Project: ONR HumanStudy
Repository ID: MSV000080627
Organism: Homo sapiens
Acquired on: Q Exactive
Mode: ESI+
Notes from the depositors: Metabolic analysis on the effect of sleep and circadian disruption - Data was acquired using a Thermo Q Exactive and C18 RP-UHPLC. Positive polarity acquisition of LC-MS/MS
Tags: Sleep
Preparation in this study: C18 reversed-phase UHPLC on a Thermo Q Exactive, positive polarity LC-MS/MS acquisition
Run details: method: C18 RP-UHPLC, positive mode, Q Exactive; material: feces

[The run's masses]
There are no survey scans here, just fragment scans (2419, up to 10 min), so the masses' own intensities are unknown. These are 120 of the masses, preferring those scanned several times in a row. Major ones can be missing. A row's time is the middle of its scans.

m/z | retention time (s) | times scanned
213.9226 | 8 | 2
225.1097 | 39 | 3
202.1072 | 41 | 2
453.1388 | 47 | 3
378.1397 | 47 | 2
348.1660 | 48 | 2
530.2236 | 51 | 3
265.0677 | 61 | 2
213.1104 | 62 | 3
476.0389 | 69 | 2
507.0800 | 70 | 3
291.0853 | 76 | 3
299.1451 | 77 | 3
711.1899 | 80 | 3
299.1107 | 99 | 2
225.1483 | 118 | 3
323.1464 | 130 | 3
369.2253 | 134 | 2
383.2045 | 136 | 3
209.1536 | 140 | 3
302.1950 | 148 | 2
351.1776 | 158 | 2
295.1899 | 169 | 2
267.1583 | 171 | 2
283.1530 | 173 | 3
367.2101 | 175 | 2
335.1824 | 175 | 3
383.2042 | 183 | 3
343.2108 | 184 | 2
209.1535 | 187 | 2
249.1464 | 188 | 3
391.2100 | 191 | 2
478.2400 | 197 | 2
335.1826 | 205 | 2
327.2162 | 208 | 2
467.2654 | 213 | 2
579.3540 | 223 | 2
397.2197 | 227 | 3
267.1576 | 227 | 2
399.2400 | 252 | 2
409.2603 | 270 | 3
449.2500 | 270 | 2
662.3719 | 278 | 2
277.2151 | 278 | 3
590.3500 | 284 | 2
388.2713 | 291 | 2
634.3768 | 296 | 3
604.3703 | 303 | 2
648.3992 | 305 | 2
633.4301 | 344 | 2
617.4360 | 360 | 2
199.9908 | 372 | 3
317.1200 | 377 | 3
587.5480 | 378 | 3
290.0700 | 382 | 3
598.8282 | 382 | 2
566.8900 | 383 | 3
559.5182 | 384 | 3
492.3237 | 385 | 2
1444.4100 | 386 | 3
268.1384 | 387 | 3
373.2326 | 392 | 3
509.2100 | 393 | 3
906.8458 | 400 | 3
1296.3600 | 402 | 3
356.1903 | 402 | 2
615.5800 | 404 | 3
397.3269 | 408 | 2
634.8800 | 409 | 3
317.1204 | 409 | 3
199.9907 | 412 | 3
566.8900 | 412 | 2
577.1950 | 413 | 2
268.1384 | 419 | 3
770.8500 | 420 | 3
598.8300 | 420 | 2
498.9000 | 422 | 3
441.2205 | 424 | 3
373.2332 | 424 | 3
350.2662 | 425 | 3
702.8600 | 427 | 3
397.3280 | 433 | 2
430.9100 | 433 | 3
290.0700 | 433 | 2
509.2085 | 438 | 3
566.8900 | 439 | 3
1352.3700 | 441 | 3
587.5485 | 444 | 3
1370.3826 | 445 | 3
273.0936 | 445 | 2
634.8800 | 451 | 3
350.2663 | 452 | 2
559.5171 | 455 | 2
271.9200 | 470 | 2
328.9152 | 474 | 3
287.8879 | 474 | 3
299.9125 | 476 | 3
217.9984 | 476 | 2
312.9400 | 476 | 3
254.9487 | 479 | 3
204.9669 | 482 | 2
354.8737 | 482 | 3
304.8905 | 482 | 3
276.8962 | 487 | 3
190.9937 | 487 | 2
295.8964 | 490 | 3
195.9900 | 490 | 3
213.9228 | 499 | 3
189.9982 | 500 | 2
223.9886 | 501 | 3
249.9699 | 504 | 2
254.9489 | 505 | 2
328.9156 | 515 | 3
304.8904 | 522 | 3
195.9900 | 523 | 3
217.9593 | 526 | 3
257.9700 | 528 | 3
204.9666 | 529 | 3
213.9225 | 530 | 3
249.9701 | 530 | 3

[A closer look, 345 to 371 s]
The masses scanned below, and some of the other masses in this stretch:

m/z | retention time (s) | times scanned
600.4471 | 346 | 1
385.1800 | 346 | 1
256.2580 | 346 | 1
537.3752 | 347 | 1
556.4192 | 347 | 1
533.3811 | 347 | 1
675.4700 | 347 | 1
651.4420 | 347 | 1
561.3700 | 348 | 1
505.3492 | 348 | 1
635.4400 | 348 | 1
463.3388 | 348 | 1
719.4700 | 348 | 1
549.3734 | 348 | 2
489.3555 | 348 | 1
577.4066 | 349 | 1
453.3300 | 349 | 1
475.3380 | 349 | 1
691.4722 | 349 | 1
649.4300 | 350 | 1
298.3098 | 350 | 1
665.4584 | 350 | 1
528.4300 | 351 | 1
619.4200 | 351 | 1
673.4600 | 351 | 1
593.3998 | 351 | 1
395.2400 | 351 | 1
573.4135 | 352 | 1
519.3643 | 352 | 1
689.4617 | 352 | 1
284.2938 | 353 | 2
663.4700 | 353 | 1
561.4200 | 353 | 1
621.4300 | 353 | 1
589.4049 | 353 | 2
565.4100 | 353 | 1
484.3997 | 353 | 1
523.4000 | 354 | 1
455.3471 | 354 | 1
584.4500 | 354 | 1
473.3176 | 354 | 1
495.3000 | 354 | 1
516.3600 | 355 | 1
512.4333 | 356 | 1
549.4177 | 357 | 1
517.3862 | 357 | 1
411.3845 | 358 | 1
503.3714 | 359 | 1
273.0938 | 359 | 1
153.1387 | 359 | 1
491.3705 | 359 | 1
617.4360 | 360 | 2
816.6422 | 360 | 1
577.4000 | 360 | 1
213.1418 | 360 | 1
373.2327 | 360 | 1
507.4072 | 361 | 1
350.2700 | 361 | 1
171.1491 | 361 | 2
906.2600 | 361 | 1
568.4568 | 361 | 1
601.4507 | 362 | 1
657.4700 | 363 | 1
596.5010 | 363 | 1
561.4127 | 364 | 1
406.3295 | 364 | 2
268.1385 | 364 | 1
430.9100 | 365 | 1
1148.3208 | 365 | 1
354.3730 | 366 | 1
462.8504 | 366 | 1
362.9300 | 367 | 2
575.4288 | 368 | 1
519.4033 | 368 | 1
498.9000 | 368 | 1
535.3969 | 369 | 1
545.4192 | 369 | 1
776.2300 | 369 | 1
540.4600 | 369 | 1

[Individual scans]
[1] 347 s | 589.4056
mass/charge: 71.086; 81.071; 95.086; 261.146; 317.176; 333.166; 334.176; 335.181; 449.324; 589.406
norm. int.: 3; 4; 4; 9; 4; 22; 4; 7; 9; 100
Ion formula probably C33H58NaO7+. A better scan would help confirm this.
Annotated peaks:
- 71.086: C5H11+
- 81.071: C6H9+
- 95.086: C7H11+
- 261.146: C14H22NaO3+
- 317.176: C19H25O4+
- 333.166: C17H26NaO5+
- 334.176: C17H27NaO5+•
- 335.181: C17H28NaO5+
- 589.406: precursor

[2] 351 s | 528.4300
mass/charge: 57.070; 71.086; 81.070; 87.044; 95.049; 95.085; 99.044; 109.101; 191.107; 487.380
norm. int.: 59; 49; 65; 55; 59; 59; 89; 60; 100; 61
Ion formula probably C30H58NO6+.
Annotated peaks:
- 57.070: C4H9+
- 71.086: C5H11+
- 81.070: C6H9+
- 87.044: C4H7O2+
- 95.049: C6H7O+
- 95.085: C7H11+
- 99.044: C5H7O2+
- 109.101: C8H13+
- 191.107: C12H15O2+

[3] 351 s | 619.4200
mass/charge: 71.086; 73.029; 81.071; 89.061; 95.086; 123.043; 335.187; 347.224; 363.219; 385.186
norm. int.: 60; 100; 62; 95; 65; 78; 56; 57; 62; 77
Ion formula probably C36H59O8+.
Annotated peaks:
- 71.086: C5H11+
- 73.029: C3H5O2+
- 81.071: C6H9+
- 95.086: C7H11+
- 123.043: C7H7O2+
- 335.187: C19H27O5+
- 347.224: C21H31O4+
- 363.219: C21H31O5+
- 385.186: C19H29O8+

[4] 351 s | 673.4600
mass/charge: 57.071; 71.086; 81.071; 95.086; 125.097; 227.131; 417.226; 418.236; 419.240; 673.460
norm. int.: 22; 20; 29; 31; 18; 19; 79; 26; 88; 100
By mass alone: 95.086 C7H11+, 81.071 C6H9+, 71.086 C5H11+, 57.071 C4H9+.

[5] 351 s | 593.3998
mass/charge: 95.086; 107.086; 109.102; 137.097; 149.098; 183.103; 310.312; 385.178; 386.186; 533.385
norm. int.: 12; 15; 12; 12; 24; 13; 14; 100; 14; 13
By mass alone: 109.102 C8H13+, 107.086 C8H11+, 95.086 C7H11+.

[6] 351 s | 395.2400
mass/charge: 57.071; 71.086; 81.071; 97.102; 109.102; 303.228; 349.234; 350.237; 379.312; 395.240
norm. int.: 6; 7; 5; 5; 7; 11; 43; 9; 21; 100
Ion formula probably C20H36NaO6+.
Annotated peaks:
- 57.071: C4H9+
- 71.086: C5H11+
- 81.071: C6H9+
- 97.102: C7H13+
- 303.228: C18H32NaO2+ (loss of C2H4O4)
- 349.234: C19H34NaO4+ (loss of CH2O2)
- 395.240: precursor

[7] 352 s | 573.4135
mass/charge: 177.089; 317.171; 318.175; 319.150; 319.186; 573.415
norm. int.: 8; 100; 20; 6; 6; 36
C33H58NaO6+; most likely C33H58O6 as [M+Na]+. No structure assigned.
Annotated peaks:
- 177.089: C9H14NaO2+
- 317.171: C17H26NaO4+
- 319.150: C16H24NaO5+
- 319.186: C17H28NaO4+
- 573.415: precursor

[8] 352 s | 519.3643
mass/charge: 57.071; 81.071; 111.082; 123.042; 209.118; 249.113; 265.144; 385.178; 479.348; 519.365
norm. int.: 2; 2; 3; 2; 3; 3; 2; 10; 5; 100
By mass alone: 81.071 C6H9+, 57.071 C4H9+.

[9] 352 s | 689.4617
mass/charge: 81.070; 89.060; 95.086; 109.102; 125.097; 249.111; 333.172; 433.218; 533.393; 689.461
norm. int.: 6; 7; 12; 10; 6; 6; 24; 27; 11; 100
By mass alone: 109.102 C8H13+, 95.086 C7H11+, 89.060 C4H9O2+, 81.070 C6H9+. Often a marker: 89.060 (polyethylene glycol unit); isomers are possible.

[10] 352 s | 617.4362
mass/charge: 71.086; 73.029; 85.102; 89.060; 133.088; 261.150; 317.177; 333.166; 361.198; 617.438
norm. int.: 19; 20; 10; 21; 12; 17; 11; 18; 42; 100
By mass alone: 89.060 C4H9O2+, 85.102 C6H13+, 73.029 C3H5O2+, 71.086 C5H11+. Often a marker: 89.060 (polyethylene glycol unit); isomers are possible.

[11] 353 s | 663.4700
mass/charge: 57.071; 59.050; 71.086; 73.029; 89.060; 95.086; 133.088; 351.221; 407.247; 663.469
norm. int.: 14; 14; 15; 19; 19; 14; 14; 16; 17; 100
By mass alone: 95.086 C7H11+, 89.060 C4H9O2+, 73.029 C3H5O2+, 71.086 C5H11+, 59.050 C3H7O+, 57.071 C4H9+. Often a marker: 89.060 (polyethylene glycol unit); isomers are possible.

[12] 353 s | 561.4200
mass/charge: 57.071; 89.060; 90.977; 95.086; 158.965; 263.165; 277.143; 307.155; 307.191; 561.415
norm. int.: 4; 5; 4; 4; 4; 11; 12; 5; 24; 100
By mass alone: 95.086 C7H11+, 89.060 C4H9O2+, 57.071 C4H9+. Often a marker: 89.060 (polyethylene glycol unit); isomers are possible.

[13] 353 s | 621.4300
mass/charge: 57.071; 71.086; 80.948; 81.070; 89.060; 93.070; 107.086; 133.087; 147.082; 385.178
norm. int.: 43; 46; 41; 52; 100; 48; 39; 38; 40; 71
By mass alone: 107.086 C8H11+, 93.070 C7H9+, 89.060 C4H9O2+, 81.070 C6H9+, 71.086 C5H11+, 57.071 C4H9+. Often a marker: 89.060 (polyethylene glycol unit); isomers are possible.

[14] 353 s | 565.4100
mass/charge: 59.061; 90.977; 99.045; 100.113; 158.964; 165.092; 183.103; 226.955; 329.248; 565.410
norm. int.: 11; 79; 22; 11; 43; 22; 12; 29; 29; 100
Ion formula probably C33H57O7+.

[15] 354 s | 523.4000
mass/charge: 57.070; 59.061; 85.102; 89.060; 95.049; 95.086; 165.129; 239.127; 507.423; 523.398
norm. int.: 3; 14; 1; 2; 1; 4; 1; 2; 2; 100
By mass alone: 95.086 C7H11+, 89.060 C4H9O2+, 85.102 C6H13+, 59.061 C2H7N2+, 57.070 C4H9+.

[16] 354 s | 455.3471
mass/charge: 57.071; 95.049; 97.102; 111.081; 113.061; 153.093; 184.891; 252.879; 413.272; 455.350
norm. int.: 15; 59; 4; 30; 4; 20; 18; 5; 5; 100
By mass alone: 113.061 C6H9O2+, 97.102 C7H13+, 57.071 C4H9+.

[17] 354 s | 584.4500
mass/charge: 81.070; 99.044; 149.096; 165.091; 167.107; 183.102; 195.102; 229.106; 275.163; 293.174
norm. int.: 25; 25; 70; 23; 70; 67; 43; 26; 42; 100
Ion formula probably C33H62NO7+.
Annotated peaks:
- 81.070: C6H9+
- 99.044: C5H7O2+
- 149.096: C10H13O+
- 165.091: C10H13O2+
- 167.107: C10H15O2+
- 183.102: C10H15O3+
- 195.102: C11H15O3+
- 229.106: C11H17O5+
- 275.163: C17H23O3+
- 293.174: C17H25O4+

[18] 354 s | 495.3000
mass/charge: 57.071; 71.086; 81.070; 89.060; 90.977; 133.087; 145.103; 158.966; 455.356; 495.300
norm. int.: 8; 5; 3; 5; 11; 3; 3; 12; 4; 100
The ion is C29H45NaO3P+. This ion alone may not settle the call.

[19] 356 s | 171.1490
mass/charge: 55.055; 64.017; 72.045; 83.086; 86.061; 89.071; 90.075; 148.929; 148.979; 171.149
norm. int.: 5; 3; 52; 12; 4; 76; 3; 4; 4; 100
C9H19N2O+; most likely C9H18N2O as [M+H]+. No structure assigned.
Annotated peaks:
- 55.055: C4H7+ (loss of C5H12N2O)
- 72.045: C3H6NO+ (loss of C6H13N)
- 83.086: C6H11+ (loss of C3H8N2O)
- 86.061: C4H8NO+ (loss of C5H11N)
- 89.071: C3H9N2O+ (loss of C6H10)
- 171.149: precursor
Possible structures for C9H18N2O [M+H]+ (probability):
- 3-Cyclohexyl-1,1-dimethylurea, CN(C)C(=O)NC1CCCCC1: 0.28
- not listed: 0.72

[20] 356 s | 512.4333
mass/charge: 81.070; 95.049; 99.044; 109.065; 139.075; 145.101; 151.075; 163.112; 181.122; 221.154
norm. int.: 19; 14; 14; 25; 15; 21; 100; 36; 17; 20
Ion formula probably C30H58NO5+. A better scan would help confirm this.
Annotated peaks:
- 81.070: C6H9+
- 95.049: C6H7O+
- 99.044: C5H7O2+
- 109.065: C7H9O+
- 139.075: C8H11O2+
- 145.101: C11H13+
- 151.075: C9H11O2+
- 163.112: C11H15O+
- 181.122: C11H17O2+
- 221.154: C14H21O2+

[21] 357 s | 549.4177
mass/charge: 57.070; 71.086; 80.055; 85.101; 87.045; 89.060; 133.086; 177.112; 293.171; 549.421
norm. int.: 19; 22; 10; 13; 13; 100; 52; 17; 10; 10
By mass alone: 89.060 C4H9O2+, 87.045 C4H7O2+, 85.101 C6H13+, 71.086 C5H11+, 57.070 C4H9+. Often a marker: 89.060 (polyethylene glycol unit); isomers are possible.

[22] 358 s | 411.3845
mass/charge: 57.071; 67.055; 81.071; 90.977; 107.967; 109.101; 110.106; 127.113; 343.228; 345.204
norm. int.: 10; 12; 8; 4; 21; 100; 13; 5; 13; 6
C26H51O3+; most likely C26H50O3 as [M+H]+. No structure assigned.
Annotated peaks:
- 57.071: C4H9+
- 67.055: C5H7+
- 81.071: C6H9+
- 109.101: C8H13+
- 127.113: C8H15O+

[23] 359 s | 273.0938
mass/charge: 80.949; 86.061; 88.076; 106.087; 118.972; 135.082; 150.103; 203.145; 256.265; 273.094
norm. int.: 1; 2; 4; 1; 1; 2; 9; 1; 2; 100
Ion formula probably C10H18NaO7+. This ion alone may not settle the call.

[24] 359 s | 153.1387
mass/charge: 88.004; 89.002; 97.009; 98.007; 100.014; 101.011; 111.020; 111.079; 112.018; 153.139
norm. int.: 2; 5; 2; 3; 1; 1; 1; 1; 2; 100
The ion is C9H17N2+. This ion alone may not settle the call.

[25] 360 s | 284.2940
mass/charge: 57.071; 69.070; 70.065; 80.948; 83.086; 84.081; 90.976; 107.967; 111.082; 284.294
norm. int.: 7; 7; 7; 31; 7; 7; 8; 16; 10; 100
Ion formula probably C18H38NO+.

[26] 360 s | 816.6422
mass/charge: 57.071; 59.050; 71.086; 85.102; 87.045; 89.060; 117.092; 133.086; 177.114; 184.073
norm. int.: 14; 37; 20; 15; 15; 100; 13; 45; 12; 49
By mass alone: 117.092 C6H13O2+, 89.060 C4H9O2+, 87.045 C4H7O2+, 85.102 C6H13+, 71.086 C5H11+, 59.050 C3H7O+, 57.071 C4H9+. Often a marker: 89.060 (polyethylene glycol unit); isomers are possible.

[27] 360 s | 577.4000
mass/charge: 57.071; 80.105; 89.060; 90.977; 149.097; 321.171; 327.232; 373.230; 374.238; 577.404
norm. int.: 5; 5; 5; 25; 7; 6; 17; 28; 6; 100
By mass alone: 149.097 C10H13O+, 89.060 C4H9O2+, 57.071 C4H9+. Often a marker: 89.060 (polyethylene glycol unit); isomers are possible.

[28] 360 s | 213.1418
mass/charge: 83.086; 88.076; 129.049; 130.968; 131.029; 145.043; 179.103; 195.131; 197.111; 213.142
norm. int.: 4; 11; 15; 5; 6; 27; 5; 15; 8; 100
Neutral losses: H2O to 195.131. By mass alone: 83.086 C6H11+.

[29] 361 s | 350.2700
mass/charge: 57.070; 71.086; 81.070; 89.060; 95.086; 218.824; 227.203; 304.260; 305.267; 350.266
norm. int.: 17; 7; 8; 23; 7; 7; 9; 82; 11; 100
Ion formula probably C21H36NO3+. A better scan would help confirm this.

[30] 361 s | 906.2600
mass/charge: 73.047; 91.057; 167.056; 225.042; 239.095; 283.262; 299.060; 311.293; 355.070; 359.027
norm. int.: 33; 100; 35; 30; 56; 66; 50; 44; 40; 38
Likely siloxane background ion.

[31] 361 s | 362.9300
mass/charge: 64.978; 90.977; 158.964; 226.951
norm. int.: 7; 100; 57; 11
Likely salt cluster ion.

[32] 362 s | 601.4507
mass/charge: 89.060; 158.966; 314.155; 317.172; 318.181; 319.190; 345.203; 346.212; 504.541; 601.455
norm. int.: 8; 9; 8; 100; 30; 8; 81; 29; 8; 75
By mass alone: 89.060 C4H9O2+.

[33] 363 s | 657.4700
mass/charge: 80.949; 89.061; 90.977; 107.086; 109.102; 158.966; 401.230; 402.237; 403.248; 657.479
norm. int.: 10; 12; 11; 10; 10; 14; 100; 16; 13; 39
C38H66NaO7+; most likely C38H66O7 as [M+Na]+. No structure assigned. A better scan would help confirm this.
Annotated peaks:
- 107.086: C8H11+
- 109.102: C8H13+
- 401.230: C22H34NaO5+
- 402.237: C22H35NaO5+•

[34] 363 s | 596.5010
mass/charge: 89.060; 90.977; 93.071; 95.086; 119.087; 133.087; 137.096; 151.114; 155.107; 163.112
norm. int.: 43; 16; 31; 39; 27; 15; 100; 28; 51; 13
By mass alone: 119.087 C9H11+, 95.086 C7H11+, 93.071 C7H9+, 89.060 C4H9O2+. Often a marker: 89.060 (polyethylene glycol unit); isomers are possible.

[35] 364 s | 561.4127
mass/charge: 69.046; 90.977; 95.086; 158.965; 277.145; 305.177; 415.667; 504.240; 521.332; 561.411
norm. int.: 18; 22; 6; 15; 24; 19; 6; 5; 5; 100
Ion formula probably C32H58NaO6+. This ion alone may not settle the call.

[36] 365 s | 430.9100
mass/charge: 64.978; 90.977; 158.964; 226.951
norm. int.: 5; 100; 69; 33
Likely salt cluster ion.

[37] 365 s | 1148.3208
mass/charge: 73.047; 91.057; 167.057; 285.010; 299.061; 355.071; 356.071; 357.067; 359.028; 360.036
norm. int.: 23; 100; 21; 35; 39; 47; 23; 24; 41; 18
Likely siloxane background ion.

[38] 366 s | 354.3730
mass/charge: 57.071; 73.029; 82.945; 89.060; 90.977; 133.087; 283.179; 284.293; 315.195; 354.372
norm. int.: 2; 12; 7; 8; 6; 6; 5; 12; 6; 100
Ion formula probably C23H48NO+. A better scan would help confirm this.

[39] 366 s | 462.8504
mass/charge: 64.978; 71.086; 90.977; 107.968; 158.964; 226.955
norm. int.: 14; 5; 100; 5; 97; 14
Probably not a sample metabolite as such: salt cluster ion, C4H8O10Cl2Na6K+.

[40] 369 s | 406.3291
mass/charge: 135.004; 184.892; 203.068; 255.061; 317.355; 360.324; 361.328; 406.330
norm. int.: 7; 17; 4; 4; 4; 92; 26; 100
Ion formula probably C23H45NNaO3+. This ion alone may not settle the call.
Annotated peaks:
- 360.324: C22H43NNaO+ (loss of CH2O2)
- 406.330: precursor

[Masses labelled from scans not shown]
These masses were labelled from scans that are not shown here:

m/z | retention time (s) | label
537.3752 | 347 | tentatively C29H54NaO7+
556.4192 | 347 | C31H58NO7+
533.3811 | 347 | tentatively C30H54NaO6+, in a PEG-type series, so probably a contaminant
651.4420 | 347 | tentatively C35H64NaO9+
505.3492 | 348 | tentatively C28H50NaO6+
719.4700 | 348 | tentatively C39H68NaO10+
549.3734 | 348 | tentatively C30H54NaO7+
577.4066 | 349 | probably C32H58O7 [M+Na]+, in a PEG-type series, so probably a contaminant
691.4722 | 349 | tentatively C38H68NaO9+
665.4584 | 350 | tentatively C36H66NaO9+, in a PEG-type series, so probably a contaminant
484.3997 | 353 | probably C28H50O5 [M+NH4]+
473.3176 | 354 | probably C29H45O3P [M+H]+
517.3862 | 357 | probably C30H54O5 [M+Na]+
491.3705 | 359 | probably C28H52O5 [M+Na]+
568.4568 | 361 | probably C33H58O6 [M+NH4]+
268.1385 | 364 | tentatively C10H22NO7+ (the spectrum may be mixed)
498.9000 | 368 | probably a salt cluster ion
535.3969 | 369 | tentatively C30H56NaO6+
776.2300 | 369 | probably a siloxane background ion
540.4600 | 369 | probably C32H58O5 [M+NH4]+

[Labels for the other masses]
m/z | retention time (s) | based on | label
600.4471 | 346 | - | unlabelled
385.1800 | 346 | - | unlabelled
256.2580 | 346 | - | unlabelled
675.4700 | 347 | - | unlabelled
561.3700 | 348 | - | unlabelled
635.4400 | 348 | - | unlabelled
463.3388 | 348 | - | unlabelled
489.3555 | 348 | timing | probably [M+Na]+ of the molecule that gives 484.3997 (C28H50O5)
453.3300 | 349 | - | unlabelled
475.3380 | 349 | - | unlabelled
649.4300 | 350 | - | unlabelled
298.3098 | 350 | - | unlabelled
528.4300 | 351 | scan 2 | tentatively C30H58NO6+
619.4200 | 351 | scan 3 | tentatively C36H59O8+
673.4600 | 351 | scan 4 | unlabelled
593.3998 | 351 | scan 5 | unlabelled
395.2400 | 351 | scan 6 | tentatively C20H36NaO6+
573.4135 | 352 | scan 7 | probably C33H58O6 [M+Na]+
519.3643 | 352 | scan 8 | unlabelled
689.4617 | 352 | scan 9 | unlabelled
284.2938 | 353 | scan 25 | tentatively C18H38NO+
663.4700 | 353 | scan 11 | unlabelled
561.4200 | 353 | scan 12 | unlabelled
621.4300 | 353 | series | probably an ethoxylated polymer, in a series 44.026 Da apart in neutral mass
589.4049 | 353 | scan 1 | tentatively C33H58NaO7+
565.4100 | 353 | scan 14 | tentatively C33H57O7+
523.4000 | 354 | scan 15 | unlabelled
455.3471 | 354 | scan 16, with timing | probably [M+2Na-H]+ of the molecule that gives 411.3845 (C26H50O3)
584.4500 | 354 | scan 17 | tentatively C33H62NO7+
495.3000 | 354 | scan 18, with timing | probably [M+Na]+ of the molecule that gives 473.3176 (C29H45O3P)
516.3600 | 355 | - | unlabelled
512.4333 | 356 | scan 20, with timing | probably [M+NH4]+ of the molecule that gives 517.3862 (C30H54O5)
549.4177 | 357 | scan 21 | unlabelled
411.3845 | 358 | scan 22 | probably C26H50O3 [M+H]+
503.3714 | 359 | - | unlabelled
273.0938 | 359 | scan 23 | tentatively C10H18NaO7+
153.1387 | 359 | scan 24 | probably C9H17N2+
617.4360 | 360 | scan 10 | unlabelled
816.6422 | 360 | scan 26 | unlabelled
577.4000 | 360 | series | probably an ethoxylated polymer, in a series 44.026 Da apart in neutral mass
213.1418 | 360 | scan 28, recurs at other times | unlabelled (perhaps background, or a peak's tail)
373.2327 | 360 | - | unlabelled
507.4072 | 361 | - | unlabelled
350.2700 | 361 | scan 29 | tentatively C21H36NO3+
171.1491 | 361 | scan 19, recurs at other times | probably C9H18N2O [M+H]+ (perhaps background, or a peak's tail)
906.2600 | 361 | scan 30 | probably a siloxane background ion
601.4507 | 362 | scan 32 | unlabelled
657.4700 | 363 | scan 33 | probably C38H66O7 [M+Na]+
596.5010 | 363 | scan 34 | unlabelled
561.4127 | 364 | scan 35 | tentatively C32H58NaO6+
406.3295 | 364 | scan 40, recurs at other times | tentatively C23H45NNaO3+ (perhaps background, or a peak's tail)
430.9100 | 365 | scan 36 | probably a salt cluster ion
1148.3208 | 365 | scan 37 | probably a siloxane background ion
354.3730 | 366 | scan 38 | tentatively C23H48NO+
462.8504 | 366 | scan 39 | probably a salt cluster ion
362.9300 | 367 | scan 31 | probably a salt cluster ion
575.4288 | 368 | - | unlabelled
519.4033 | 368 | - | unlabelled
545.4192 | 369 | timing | probably [M+Na]+ of the molecule that gives 540.4600 (C32H58O5)

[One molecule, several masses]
- At 353 s, 2 masses probably come from one molecule, C28H50O5: 484.3997 [M+NH4]+ and 489.3555 [M+Na]+.
- At 354 s, 2 masses probably come from one molecule, C29H45O3P: 473.3176 [M+H]+ and 495.3000 [M+Na]+.
- At 357 s, 2 masses probably come from one molecule, C30H54O5: 517.3862 [M+Na]+ and 512.4333 [M+NH4]+.
- At 358 s, 2 masses probably come from one molecule, C26H50O3: 411.3845 [M+H]+ and 455.3471 [M+2Na-H]+.
- At 369 s, 2 masses probably come from one molecule, C32H58O5: 540.4600 [M+NH4]+ and 545.4192 [M+Na]+.